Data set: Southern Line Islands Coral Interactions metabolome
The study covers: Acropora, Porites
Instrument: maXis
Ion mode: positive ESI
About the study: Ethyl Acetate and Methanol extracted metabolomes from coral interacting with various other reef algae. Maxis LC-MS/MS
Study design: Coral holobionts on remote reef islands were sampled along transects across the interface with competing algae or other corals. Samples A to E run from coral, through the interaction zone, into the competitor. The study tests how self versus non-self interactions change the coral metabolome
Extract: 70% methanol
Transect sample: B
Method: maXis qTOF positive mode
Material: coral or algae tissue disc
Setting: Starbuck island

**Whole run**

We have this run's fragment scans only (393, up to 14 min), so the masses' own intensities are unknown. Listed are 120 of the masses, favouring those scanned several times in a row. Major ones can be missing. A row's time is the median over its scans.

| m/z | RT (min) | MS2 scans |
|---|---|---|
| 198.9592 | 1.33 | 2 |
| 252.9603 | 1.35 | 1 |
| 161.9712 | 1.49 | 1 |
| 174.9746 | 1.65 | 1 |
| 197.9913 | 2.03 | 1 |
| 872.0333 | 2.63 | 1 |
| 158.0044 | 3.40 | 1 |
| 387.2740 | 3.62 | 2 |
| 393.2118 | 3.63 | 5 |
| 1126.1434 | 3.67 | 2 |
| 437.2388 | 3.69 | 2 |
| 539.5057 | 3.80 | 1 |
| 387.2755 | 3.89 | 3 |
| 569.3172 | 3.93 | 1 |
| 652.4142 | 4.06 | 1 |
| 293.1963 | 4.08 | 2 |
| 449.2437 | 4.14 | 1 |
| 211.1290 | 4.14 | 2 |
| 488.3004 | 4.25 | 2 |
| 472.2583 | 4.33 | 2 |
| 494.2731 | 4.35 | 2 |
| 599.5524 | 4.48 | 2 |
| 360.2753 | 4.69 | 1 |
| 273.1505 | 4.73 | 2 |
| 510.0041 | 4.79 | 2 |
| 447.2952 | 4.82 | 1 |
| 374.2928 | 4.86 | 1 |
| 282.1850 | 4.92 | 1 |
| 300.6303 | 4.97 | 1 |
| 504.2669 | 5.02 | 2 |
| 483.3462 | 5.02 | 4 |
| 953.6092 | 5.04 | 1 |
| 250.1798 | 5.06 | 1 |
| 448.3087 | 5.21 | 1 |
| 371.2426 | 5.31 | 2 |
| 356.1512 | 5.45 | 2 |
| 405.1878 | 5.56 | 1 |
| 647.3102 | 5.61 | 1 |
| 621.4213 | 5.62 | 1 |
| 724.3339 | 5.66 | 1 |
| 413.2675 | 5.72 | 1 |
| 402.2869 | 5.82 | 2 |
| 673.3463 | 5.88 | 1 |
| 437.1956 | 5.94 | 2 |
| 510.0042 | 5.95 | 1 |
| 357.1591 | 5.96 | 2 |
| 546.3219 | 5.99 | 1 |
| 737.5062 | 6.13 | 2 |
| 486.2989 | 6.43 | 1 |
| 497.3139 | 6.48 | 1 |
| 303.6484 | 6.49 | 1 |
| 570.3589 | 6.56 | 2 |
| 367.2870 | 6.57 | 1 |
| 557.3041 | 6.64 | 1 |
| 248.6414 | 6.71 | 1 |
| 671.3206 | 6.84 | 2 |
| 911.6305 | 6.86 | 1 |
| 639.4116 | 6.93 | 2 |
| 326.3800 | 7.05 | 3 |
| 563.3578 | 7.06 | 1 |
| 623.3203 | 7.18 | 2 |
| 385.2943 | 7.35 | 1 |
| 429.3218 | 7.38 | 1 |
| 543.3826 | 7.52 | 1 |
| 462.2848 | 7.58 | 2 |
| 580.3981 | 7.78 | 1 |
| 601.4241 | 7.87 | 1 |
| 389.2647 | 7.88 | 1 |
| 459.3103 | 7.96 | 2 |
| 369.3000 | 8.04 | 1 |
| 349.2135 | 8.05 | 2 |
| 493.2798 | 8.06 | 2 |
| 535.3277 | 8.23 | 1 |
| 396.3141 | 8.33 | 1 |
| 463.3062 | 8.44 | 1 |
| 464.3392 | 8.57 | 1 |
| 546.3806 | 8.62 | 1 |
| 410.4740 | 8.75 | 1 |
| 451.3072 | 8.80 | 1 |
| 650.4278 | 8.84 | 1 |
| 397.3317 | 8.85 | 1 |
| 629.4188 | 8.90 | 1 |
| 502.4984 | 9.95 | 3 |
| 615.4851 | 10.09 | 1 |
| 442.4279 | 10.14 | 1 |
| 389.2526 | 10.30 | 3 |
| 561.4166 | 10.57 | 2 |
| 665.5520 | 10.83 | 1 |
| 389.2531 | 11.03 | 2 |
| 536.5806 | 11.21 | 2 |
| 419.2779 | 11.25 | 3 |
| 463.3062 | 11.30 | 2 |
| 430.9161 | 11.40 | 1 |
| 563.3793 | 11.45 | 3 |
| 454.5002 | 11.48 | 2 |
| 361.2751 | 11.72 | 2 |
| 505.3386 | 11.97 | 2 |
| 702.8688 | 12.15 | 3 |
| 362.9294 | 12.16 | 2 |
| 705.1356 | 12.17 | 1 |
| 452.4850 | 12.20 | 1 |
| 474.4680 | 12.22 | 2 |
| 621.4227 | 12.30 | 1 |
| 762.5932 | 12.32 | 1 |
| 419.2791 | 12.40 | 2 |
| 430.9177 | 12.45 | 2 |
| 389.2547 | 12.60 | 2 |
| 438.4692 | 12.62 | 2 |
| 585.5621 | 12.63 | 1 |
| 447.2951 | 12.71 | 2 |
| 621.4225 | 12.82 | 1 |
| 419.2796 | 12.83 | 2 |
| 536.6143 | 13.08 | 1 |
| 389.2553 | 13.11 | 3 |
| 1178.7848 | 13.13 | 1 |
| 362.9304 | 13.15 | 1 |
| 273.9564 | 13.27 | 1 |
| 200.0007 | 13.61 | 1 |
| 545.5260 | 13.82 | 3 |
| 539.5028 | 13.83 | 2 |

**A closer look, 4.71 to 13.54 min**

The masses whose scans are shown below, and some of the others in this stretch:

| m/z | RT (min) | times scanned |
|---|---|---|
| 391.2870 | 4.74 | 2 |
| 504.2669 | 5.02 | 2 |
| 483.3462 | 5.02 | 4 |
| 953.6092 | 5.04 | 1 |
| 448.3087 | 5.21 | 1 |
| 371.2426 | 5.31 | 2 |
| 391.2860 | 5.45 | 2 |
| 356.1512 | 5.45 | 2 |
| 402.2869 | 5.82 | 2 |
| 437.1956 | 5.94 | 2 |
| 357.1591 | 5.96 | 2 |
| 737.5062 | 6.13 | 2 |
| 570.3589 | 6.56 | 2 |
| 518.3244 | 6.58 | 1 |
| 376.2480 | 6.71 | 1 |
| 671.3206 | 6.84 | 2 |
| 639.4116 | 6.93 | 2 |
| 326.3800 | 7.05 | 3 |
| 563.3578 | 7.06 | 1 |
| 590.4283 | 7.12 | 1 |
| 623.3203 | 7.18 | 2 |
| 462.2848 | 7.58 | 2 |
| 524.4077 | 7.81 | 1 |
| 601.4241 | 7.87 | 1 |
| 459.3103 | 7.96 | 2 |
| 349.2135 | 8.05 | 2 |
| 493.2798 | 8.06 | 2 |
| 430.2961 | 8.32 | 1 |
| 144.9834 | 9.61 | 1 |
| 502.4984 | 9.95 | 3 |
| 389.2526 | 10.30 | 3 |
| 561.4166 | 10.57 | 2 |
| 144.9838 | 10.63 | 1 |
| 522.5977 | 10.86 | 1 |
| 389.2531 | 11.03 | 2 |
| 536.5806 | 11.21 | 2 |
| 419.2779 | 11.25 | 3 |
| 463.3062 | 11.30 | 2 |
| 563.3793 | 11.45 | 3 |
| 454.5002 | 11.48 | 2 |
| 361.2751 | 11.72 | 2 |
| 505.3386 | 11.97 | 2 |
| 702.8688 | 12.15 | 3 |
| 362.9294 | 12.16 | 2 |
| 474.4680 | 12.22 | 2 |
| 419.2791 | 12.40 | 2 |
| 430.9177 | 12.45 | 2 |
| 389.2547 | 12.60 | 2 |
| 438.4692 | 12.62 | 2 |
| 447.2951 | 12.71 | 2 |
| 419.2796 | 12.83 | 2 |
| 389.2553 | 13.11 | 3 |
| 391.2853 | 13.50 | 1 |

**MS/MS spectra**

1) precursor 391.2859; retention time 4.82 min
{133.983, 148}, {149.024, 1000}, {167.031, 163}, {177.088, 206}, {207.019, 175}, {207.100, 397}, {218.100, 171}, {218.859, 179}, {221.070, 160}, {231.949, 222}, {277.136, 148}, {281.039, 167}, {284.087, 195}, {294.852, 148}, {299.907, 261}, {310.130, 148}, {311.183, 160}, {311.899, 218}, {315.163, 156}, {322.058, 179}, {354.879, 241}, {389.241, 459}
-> Best ion formula, uncertain: C24H39O4+. Some main peaks are unassigned, so the spectrum may be mixed.

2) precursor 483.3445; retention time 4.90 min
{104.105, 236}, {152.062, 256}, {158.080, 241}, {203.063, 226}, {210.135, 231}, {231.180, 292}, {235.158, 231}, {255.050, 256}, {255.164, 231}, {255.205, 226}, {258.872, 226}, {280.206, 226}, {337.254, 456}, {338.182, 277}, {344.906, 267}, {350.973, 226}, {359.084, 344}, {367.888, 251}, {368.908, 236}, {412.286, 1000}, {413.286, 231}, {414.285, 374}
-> Tentatively glycocholic acid, CC(CCC(=O)NCC(=O)O)C1CCC2C3C(O)CC4CC(O)CCC4(C)C3CC(O)C12C or a related isomer (C26H43NO6, [M+NH4]+).
Possible structures for C26H43NO6 [M+NH4]+ (probability): glycocholic acid, CC(CCC(=O)NCC(=O)O)C1CCC2C3C(O)CC4CC(O)CCC4(C)C3CC(O)C12C, p=0.18; CC(CCC(=O)NCC(=O)O)C1CCC2C3CC(O)C4CC(O)CCC4(C)C3CC(O)C12C, p=0.06; not listed, p=0.76
Fragment ions: 158.080: C7H12NO3+; 210.135: C8H20NO5+; 255.205: C14H27N2O2+; 337.254: C24H33O+; 412.286: C26H38NO3+; 413.286: C23H41O6+; 414.285: C22H40NO6+

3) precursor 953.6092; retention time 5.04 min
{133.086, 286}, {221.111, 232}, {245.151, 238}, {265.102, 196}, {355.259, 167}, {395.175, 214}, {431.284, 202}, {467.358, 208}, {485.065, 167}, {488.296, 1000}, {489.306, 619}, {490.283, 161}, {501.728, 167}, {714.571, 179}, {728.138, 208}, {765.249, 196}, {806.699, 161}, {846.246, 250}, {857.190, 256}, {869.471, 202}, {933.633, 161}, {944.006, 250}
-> Elutes with scan 2, and the two masses fit one molecule, C26H43NO6, as [M+NH4]+ there and [2M+Na]+ here. That would make the ion C52H86N2NaO12+.
Fragment ions: 221.111: C8H17N2O5+

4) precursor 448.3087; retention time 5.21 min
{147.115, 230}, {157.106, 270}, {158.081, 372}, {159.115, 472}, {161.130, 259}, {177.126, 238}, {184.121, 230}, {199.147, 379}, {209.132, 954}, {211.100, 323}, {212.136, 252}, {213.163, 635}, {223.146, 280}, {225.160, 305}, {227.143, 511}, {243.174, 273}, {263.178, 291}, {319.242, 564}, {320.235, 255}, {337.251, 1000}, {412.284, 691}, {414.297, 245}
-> Likely glycocholic acid, CC(CCC(=O)NCC(=O)O)C1CCC2C3C(O)CC4CC(O)CCC4(C)C3CC(O)C12C or a close isomer (C26H43NO6, [M+H-H2O]+).
Fragment ions: 147.115: C11H15+; 158.081: C7H12NO3+; 159.115: C12H15+; 177.126: C12H17O+; 199.147: C15H19+; 209.132: C16H17+; 213.163: C16H21+; 223.146: C17H19+; 227.143: C16H19O+; 243.174: C17H23O+; 319.242: C24H31+; 337.251: C24H33O+; 412.284: C26H38NO3+

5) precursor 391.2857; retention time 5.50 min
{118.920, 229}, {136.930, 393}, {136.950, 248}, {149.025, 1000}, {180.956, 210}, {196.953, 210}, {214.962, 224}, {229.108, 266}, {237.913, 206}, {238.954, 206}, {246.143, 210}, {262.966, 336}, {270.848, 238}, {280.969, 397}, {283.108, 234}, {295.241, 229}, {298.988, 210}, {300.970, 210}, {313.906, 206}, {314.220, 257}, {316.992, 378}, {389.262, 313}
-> Best ion formula, uncertain: C24H39O4+. Some main peaks are unassigned, so the spectrum may be mixed.

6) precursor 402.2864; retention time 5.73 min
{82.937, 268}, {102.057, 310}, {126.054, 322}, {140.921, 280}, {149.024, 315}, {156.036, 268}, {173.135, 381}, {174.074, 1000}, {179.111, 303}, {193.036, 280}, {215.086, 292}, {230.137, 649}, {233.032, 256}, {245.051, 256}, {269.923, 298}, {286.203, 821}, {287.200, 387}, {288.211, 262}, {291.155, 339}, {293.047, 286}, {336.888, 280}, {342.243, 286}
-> Best ion formula, uncertain: C21H40NO6+. A better scan would help confirm this. Some main peaks are unassigned, so the spectrum may be mixed.

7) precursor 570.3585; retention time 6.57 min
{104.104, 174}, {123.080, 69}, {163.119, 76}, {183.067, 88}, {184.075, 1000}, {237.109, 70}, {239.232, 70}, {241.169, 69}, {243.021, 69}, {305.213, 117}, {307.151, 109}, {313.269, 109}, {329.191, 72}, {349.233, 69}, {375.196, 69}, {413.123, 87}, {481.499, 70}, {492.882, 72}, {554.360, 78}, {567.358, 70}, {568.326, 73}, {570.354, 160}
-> A weak lead: LPC 22:5, C30H53NO7P, [M]+.
Fragment ions: 123.080: C8H11O+; 183.067: C9H11O4+; 305.213: C19H29O3+; 329.191: C17H30O4P+; 349.233: C21H33O4+; 375.196: C18H32O6P+; 570.354: C30H53NO7P+ precursor

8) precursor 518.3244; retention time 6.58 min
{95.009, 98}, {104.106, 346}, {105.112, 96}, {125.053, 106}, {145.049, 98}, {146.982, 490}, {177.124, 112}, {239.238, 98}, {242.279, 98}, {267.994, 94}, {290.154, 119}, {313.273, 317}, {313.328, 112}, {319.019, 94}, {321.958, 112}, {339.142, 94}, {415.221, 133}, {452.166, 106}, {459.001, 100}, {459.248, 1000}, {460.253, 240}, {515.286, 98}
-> A weak lead: LPC 16:0, C24H50NO7P, [M+Na]+.
Fragment ions: 95.009: C3H4NaO2+; 104.106: C5H14NO+; 146.982: C2H5NaO4P+; 177.124: C10H18NaO+; 239.238: C16H31O+; 313.273: C19H37O3+; 415.221: C19H37NaO6P+; 459.248: C21H41NaO7P+

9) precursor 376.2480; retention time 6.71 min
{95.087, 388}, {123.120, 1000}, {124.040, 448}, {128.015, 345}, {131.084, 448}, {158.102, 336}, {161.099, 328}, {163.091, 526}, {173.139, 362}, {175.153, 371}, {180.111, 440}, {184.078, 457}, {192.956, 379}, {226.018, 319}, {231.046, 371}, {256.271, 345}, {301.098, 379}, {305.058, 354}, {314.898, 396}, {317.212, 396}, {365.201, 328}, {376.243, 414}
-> Best ion formula, uncertain: C22H34NO4+. Some main peaks are unassigned, so the spectrum may be mixed.

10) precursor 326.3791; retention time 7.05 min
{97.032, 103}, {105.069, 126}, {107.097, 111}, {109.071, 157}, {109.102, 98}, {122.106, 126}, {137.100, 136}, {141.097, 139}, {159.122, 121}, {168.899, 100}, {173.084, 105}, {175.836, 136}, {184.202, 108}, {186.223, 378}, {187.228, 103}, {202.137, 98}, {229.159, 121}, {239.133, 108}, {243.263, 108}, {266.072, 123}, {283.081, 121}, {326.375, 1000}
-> Best ion formula, uncertain: C22H48N+. Some main peaks are unassigned, so the spectrum may be mixed.

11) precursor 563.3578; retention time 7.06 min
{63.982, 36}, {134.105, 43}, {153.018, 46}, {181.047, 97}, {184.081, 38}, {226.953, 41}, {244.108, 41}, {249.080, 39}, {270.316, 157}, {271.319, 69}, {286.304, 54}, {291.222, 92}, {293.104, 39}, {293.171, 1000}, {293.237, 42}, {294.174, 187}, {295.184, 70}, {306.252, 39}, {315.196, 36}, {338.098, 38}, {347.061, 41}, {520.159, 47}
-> Best ion formula, uncertain: C30H52NaO8+. A better scan would help confirm this.
Fragment ions: 153.018: C7H5O4+; 181.047: C7H10NaO4+

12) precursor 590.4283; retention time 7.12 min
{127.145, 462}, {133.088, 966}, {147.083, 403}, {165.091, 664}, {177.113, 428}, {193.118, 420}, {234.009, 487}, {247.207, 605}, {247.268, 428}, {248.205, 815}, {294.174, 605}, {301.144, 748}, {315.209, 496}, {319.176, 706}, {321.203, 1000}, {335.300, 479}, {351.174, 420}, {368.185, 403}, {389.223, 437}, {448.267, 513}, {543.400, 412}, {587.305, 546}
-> Best ion formula, uncertain: C31H60NO9+. A better scan would help confirm this.

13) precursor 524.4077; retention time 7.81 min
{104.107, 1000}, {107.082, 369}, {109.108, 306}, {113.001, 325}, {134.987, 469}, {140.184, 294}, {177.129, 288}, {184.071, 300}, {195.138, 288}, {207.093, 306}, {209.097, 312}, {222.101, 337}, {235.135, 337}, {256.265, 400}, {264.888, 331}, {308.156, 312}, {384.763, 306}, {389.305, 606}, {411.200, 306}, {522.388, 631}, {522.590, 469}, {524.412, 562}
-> Likely formula C27H58NO6P ([M+H]+, ion C27H59NO6P+).

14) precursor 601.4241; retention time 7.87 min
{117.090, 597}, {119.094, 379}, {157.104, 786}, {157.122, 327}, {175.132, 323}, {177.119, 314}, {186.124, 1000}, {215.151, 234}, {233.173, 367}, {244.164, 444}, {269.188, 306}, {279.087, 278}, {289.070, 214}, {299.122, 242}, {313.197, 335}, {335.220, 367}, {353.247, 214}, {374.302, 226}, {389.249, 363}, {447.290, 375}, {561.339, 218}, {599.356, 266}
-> Best ion formula, uncertain: C40H57O4+.
Fragment ions: 117.090: C6H13O2+; 157.122: C9H17O2+; 175.132: C9H19O3+; 233.173: C12H25O4+; 269.188: C19H25O+; 313.197: C24H25+; 335.220: C20H31O4+; 353.247: C24H33O2+; 389.249: C27H33O2+; 447.290: C30H39O3+

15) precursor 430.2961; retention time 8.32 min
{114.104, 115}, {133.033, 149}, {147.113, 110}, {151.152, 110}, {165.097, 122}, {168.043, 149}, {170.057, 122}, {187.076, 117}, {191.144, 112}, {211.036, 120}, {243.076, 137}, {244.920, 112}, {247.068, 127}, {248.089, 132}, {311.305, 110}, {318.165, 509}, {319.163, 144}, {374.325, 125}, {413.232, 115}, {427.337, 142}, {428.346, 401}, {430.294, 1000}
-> Best ion formula, uncertain: C24H41NNaO4+. Another ion of the same compound would help confirm this.

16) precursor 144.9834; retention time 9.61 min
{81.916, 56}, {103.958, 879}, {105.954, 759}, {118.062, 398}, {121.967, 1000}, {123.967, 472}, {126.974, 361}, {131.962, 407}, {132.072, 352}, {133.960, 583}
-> Reads as inorganic or metal-containing ion.

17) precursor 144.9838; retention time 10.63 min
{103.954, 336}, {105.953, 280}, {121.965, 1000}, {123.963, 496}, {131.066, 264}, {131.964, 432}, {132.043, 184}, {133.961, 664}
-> Reads as inorganic or metal-containing ion.

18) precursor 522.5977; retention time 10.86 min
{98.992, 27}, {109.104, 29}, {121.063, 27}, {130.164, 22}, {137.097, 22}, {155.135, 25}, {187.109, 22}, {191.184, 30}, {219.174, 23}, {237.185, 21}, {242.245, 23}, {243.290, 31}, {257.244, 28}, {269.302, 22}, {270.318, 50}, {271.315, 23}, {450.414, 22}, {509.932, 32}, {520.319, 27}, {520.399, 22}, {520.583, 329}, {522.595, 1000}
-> Best ion formula, uncertain: C36H76N+.

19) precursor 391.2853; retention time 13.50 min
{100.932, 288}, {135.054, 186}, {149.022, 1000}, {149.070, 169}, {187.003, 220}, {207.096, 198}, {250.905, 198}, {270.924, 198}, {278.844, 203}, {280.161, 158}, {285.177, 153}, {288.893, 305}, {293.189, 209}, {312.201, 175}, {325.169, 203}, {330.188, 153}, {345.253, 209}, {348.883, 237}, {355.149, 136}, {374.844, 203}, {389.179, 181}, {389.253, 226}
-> Best ion formula, uncertain: C24H39O4+. A better scan would help confirm this. Some main peaks are unassigned, so the spectrum may be mixed.

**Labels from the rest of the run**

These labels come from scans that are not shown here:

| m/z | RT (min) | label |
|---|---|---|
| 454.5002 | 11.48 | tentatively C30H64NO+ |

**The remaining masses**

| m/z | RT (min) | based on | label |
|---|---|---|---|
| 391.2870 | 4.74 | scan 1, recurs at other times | tentatively C24H39O4+ (the spectrum may be mixed) (perhaps background, or a peak's tail) |
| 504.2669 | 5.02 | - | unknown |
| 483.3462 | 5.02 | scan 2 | tentatively glycocholic acid or an isomer, C26H43NO6 [M+NH4]+ |
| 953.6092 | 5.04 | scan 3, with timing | probably [2M+Na]+ of the molecule that gives 483.3462 (tentatively glycocholic acid or an isomer) |
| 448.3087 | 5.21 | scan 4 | likely glycocholic acid or an isomer, C26H43NO6 [M+H-H2O]+ |
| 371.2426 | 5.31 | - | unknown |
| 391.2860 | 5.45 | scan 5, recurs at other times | tentatively C24H39O4+ (the spectrum may be mixed) (perhaps background, or a peak's tail) |
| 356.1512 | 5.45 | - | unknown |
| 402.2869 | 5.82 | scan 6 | tentatively C21H40NO6+ (the spectrum may be mixed) |
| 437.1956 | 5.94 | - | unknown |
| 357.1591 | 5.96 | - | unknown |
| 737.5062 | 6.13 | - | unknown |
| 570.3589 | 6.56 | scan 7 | tentatively LPC 22:5, C30H53NO7P [M]+ |
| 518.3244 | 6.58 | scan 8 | tentatively LPC 16:0, C24H50NO7P [M+Na]+ |
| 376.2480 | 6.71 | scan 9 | tentatively C22H34NO4+ (the spectrum may be mixed) |
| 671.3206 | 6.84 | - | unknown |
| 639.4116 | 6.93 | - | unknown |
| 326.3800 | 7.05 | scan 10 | tentatively C22H48N+ (the spectrum may be mixed) |
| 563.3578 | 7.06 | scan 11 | tentatively C30H52NaO8+ |
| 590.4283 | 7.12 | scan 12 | tentatively C31H60NO9+ |
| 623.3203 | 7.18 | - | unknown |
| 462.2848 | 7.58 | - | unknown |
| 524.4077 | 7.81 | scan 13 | probably C27H58NO6P [M+H]+ |
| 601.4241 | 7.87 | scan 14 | tentatively C40H57O4+ |
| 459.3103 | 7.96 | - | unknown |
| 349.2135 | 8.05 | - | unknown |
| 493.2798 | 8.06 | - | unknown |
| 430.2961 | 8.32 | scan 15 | tentatively C24H41NNaO4+ |
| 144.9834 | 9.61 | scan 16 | probably an inorganic or metal-containing ion |
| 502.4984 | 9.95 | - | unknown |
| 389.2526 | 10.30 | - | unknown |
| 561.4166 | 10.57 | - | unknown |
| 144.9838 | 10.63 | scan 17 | probably an inorganic or metal-containing ion |
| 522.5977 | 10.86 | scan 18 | tentatively C36H76N+ |
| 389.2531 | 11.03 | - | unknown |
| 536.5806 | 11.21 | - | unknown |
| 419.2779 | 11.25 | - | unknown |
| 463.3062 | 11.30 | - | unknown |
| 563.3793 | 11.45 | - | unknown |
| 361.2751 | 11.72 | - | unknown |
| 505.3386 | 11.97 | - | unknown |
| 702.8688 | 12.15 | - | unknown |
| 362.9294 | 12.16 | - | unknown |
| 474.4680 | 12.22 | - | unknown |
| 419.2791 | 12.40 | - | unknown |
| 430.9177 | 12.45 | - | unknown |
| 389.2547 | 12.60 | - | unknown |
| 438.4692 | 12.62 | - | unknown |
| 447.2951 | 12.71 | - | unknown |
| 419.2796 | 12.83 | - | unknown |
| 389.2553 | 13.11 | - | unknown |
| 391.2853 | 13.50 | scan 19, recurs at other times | tentatively C24H39O4+ (the spectrum may be mixed) (perhaps background, or a peak's tail) |

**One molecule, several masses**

- At 5.02 min, 2 masses probably come from one molecule, tentatively glycocholic acid or an isomer (C26H43NO6): 483.3462 [M+NH4]+ and 953.6092 [2M+Na]+.